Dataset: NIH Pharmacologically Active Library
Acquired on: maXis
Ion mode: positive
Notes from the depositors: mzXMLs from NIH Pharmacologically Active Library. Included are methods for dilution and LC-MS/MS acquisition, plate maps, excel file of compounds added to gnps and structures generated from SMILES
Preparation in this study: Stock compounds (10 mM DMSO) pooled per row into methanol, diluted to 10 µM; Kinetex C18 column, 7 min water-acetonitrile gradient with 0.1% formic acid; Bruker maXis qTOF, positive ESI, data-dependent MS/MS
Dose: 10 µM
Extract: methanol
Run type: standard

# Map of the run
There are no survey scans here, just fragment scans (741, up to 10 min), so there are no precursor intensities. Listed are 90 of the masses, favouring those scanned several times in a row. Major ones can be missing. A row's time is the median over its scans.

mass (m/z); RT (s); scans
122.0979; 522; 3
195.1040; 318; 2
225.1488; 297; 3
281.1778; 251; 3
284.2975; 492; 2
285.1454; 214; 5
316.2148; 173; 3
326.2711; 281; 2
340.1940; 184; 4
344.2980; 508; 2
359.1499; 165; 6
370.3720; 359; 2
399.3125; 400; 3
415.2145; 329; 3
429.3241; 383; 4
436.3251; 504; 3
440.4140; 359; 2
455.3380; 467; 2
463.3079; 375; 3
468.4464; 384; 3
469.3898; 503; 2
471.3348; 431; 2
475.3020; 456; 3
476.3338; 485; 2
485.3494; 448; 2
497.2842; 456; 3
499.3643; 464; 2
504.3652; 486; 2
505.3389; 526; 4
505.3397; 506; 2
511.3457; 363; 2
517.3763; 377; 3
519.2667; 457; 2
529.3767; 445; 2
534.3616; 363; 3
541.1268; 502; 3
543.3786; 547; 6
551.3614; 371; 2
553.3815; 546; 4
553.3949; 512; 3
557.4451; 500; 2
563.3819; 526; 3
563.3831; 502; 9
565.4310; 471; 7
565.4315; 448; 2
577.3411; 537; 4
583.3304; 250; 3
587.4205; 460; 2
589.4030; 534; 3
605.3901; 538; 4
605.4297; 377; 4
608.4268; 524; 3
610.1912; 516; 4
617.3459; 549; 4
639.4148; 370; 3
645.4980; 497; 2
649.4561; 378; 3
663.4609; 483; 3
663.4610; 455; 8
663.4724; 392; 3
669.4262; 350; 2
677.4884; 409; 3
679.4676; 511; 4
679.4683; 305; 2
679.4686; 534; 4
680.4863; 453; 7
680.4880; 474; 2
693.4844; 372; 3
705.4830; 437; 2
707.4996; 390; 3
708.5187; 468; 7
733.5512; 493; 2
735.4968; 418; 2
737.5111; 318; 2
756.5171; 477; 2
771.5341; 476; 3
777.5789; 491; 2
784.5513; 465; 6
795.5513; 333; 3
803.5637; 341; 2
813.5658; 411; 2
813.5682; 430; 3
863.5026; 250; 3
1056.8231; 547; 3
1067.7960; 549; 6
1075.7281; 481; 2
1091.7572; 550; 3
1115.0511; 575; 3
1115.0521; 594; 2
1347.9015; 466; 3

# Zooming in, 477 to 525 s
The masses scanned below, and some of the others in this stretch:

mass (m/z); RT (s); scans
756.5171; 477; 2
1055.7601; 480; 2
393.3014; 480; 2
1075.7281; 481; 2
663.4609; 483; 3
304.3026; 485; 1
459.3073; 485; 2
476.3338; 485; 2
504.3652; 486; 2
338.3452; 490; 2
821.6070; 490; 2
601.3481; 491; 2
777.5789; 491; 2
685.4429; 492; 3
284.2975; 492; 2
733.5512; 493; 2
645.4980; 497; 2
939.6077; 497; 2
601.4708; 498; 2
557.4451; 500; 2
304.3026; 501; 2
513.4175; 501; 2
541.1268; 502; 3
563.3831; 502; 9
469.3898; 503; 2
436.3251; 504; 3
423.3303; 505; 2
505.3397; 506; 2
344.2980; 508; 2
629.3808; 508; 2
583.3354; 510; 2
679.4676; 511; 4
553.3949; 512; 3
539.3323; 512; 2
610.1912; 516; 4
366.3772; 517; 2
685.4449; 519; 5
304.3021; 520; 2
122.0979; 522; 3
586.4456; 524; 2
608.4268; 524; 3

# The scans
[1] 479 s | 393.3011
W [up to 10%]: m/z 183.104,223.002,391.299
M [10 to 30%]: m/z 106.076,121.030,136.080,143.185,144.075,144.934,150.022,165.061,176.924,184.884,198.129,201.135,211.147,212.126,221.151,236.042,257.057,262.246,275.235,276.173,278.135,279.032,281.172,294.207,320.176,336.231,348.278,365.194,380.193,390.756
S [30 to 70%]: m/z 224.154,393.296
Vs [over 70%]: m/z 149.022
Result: Ion formula probably C22H42NaO4+. A better scan would help confirm this. Much of the strong signal is not assigned to this ion.

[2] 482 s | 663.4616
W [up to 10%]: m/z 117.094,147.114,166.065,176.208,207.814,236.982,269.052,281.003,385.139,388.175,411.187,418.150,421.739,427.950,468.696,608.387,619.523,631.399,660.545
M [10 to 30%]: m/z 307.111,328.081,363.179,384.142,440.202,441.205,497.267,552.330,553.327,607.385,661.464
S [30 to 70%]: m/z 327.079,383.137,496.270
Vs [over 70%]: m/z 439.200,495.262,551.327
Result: [M+H]+ of C42H63O4P, probably Tris(2,4-di-tert-butylphenyl)phosphate, CC(C)(C)c1ccc(OP(=O)(Oc2ccc(C(C)(C)C)cc2C(C)(C)C)Oc2ccc(C(C)(C)C)cc2C(C)(C)C)c(C(C)(C)C)c1. Confidence 0.77. Class: Organic phosphoric acids and derivatives. A better scan would help confirm this.
Fragment ions: 607.385 C38H56O4P+ (loss of C4H8) | 551.327 C34H48O4P+ (loss of C8H16) | 495.262 C30H40O4P+ (loss of C12H24) | 439.200 C26H32O4P+ | 383.137 C22H24O4P+
Possible structures for C42H63O4P [M+H]+ (probability): 0.77 Tris(2,4-di-tert-butylphenyl)phosphate, CC(C)(C)c1ccc(OP(=O)(Oc2ccc(C(C)(C)C)cc2C(C)(C)C)Oc2ccc(C(C)(C)C)cc2C(C)(C)C)c(C(C)(C)C)c1 | 0.03 tris(3,5-ditert-butylphenyl) phosphate, CC(C)(C)c1cc(OP(=O)(Oc2cc(C(C)(C)C)cc(C(C)(C)C)c2)Oc2cc(C(C)(C)C)cc(C(C)(C)C)c2)cc(C(C)(C)C)c1 | 0.20 something else

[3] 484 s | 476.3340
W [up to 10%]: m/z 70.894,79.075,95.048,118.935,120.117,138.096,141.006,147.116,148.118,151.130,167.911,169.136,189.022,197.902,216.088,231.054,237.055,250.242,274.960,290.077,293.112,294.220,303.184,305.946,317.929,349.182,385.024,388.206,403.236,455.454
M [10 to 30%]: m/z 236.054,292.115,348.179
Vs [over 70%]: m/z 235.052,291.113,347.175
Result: Likely formula C28H43O3P ([M+NH4]+, ion C28H47NO3P+). Confidence 0.84. Class: Benzene and substituted derivatives.
Fragment ions: 403.236 C24H36O3P+ (loss of C4H11N) | 347.175 C20H28O3P+ (loss of C8H19N) | 291.113 C16H20O3P+ (loss of C12H27N) | 147.116 C11H15+
Possible structures for C28H43O3P [M+NH4]+ (probability): 0.41 bis(2,4-ditert-butylphenyl) hydrogen phosphite, CC(C)(C)c1ccc(OP(O)Oc2ccc(C(C)(C)C)cc2C(C)(C)C)c(C(C)(C)C)c1 | 0.59 something else

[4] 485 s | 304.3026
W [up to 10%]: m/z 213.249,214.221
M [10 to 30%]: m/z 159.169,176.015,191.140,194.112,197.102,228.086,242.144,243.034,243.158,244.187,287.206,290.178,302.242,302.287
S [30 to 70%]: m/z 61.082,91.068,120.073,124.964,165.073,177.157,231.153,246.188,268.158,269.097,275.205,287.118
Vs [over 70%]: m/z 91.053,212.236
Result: The ion is C21H38N+. A better scan would help confirm this. Much of the strong signal is not assigned to this ion.

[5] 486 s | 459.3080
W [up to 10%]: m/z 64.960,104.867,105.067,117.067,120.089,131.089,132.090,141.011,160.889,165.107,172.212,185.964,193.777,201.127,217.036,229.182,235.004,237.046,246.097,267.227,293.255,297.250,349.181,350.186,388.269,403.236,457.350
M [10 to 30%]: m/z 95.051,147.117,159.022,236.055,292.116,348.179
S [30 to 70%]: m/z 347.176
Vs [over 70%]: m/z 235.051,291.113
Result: Appears at about the same time as scan 3, and the two masses fit one molecule, C28H43O3P, as [M+NH4]+ there and [M+H]+ here. The ion is then C28H44O3P+.
Fragment ions: 347.176 C20H28O3P+ (loss of C8H16) | 291.113 C16H20O3P+ (loss of C12H24) | 147.117 C11H15+

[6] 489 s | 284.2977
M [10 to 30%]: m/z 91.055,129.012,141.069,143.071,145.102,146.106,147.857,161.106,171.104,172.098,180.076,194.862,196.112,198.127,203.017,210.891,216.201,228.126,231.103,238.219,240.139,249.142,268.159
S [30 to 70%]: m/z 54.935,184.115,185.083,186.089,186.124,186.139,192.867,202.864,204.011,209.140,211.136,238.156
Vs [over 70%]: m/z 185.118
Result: Ion formula probably C18H38NO+. A better scan would help confirm this. Much of the strong signal is not assigned to this ion.

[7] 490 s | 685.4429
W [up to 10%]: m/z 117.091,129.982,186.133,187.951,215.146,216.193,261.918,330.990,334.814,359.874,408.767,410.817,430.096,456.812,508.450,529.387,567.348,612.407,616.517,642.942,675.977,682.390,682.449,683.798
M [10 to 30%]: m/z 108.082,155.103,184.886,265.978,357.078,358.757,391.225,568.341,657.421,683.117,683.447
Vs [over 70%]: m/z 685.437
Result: Ion formula probably C42H63NaO4P+. This ion alone may not settle the call.

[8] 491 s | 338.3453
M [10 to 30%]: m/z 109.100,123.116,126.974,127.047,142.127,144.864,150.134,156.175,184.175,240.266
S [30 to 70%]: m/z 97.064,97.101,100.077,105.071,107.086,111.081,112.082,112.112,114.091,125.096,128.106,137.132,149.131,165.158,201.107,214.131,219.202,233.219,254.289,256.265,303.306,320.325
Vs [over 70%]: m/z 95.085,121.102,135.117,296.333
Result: Ion formula probably C22H44NO+. A better scan would help confirm this. Confidence 0.76.
Fragment ions: 303.306 C22H39+ (loss of H2O + NH3) | 296.333 C20H42N+ (loss of C2H2O) | 256.265 C16H34NO+ (loss of C6H10) | 240.266 C16H34N+ (loss of C6H10O) | 156.175 C10H22N+ (loss of C12H22O) | 149.131 C11H17+ | 137.132 C10H17+ | 135.117 C10H15+ | 128.106 C7H14NO+ | 125.096 C8H13O+ | 123.116 C9H15+ | 121.102 C9H13+ | 114.091 C6H12NO+ | 112.112 C7H14N+ | 111.081 C7H11O+ | 109.100 C8H13+ | 107.086 C8H11+ | 105.071 C8H9+ | 100.077 C5H10NO+ | 97.101 C7H13+ | 97.064 C6H9O+ | 95.085 C7H11+

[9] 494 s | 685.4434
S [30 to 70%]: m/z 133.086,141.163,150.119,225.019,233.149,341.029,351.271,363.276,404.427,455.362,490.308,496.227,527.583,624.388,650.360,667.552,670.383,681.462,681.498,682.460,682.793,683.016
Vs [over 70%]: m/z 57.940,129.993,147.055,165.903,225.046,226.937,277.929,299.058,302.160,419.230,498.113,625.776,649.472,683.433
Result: Ion formula probably C42H63NaO4P+. This ion alone may not settle the call.

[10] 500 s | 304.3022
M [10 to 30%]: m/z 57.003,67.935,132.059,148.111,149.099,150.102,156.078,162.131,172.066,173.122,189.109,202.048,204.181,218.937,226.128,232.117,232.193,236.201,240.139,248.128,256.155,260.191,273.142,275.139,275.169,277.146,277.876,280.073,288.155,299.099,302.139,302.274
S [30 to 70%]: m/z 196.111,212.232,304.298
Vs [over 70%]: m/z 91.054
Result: Ion formula probably C21H38N+. A better scan would help confirm this. Much of the strong signal is not assigned to this ion.

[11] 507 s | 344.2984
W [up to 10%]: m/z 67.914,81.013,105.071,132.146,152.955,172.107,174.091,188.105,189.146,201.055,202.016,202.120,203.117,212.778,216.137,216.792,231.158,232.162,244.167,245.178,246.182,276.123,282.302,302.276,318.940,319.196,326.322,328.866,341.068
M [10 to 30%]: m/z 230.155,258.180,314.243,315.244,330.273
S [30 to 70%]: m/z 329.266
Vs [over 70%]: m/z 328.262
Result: Ion formula probably C23H38NO+. A better scan would help confirm this. Confidence 0.73.
Fragment ions: 328.262 C22H34NO+ (loss of CH4) | 246.182 C16H24NO+ (loss of C7H14) | 244.167 C16H22NO+ (loss of C7H16) | 230.155 C15H20NO+ (loss of C8H18) | 216.137 C14H18NO+ (loss of C9H20) | 202.120 C13H16NO+ (loss of C10H22) | 188.105 C12H14NO+ (loss of C11H24) | 174.091 C11H12NO+ (loss of C12H26) | 105.071 C8H9+

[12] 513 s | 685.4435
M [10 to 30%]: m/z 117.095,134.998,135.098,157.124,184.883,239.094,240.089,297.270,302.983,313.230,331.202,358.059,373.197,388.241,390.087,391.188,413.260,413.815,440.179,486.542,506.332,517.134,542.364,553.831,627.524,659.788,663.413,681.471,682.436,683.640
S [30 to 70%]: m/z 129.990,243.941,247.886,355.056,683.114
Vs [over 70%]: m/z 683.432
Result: Ion formula probably C42H63NaO4P+. This ion alone may not settle the call. Much of the strong signal is not assigned to this ion.

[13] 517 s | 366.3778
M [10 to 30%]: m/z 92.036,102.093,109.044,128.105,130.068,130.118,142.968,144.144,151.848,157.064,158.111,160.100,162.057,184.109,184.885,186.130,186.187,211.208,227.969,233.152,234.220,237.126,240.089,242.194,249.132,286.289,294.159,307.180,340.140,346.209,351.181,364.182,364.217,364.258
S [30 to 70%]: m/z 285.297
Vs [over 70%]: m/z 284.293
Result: Ion formula probably C24H48NO+. A better scan would help confirm this. Much of the strong signal is not assigned to this ion.

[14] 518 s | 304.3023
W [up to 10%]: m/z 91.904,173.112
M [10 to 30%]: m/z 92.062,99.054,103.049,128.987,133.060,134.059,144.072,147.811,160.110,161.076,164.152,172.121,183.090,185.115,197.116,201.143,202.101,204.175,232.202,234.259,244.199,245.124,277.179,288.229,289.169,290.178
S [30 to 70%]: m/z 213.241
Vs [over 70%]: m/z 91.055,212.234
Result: [M]+ of C21H38N; a weak lead is Benzododecinium, CCCCCCCCCCCC[N+](C)(C)Cc1ccccc1 or something close to it. Much of the strong signal is not assigned to this ion.

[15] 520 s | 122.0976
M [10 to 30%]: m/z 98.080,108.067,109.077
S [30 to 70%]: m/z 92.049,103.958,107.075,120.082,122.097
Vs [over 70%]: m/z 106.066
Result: Ion formula probably C8H12N+. A better scan would help confirm this.

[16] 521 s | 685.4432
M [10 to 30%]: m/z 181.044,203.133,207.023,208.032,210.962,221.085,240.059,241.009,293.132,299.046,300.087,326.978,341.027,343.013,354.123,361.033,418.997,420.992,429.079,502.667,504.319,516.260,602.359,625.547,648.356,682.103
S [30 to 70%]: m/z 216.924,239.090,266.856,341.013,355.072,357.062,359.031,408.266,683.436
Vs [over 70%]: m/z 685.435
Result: Ion formula probably C42H63NaO4P+. This ion alone may not settle the call.

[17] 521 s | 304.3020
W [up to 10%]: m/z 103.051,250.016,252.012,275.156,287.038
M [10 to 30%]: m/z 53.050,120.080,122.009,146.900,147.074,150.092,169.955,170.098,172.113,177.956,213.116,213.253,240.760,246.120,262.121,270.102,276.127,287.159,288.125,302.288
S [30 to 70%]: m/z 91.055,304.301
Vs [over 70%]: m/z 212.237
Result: [M]+ of C21H38N; a weak lead is Benzododecinium, CCCCCCCCCCCC[N+](C)(C)Cc1ccccc1 or something close to it. Much of the strong signal is not assigned to this ion.

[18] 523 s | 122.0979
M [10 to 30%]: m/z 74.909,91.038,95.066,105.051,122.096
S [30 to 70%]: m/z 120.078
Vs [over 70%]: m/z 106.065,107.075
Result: Ion formula probably C8H12N+. A better scan would help confirm this. Much of the strong signal is not assigned to this ion.

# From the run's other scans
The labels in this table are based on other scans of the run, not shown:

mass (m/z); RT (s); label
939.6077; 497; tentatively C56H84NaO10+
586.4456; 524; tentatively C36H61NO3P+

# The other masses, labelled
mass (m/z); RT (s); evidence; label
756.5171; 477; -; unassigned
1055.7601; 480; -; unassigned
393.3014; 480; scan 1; tentatively C22H42NaO4+ (the spectrum may be mixed)
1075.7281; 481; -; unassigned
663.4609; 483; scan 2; likely Tris(2,4-di-tert-butylphenyl)phosphate, C42H63O4P [M+H]+, usually a lab contaminant
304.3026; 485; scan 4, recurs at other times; probably C21H38N+ (the spectrum may be mixed) (perhaps background, or a peak's tail)
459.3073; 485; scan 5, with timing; probably [M+H]+ of the molecule that gives 476.3338 (C28H43O3P)
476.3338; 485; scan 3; probably C28H43O3P [M+NH4]+
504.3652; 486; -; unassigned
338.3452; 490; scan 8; tentatively C22H44NO+
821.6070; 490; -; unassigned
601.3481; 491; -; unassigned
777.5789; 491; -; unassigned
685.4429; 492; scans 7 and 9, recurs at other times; tentatively C42H63NaO4P+ (perhaps background, or a peak's tail)
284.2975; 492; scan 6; tentatively C18H38NO+ (the spectrum may be mixed)
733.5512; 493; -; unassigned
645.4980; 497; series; probably an ethoxylated polymer, in a series 44.026 Da apart in neutral mass
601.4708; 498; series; probably an ethoxylated polymer, in a series 44.026 Da apart in neutral mass
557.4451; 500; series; probably an ethoxylated polymer, in a series 44.026 Da apart in neutral mass
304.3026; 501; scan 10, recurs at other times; tentatively C21H38N+ (the spectrum may be mixed) (perhaps background, or a peak's tail)
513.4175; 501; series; probably an ethoxylated polymer, in a series 44.026 Da apart in neutral mass
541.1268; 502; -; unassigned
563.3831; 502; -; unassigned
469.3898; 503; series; probably an ethoxylated polymer, in a series 44.026 Da apart in neutral mass
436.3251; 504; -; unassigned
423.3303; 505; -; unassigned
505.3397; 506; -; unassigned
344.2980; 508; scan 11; tentatively C23H38NO+
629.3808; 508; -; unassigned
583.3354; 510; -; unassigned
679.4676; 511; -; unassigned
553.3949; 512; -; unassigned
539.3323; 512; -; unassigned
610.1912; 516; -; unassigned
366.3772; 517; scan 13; tentatively C24H48NO+ (the spectrum may be mixed)
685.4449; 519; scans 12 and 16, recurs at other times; tentatively C42H63NaO4P+ (the spectrum may be mixed) (perhaps background, or a peak's tail)
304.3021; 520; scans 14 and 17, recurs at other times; tentatively Benzododecinium or an isomer, C21H38N [M]+ (the spectrum may be mixed), usually a lab contaminant (perhaps background, or a peak's tail)
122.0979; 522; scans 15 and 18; tentatively C8H12N+
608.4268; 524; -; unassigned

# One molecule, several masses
- At 485 s, 2 masses probably come from one molecule, C28H43O3P: 476.3338 [M+NH4]+ and 459.3073 [M+H]+.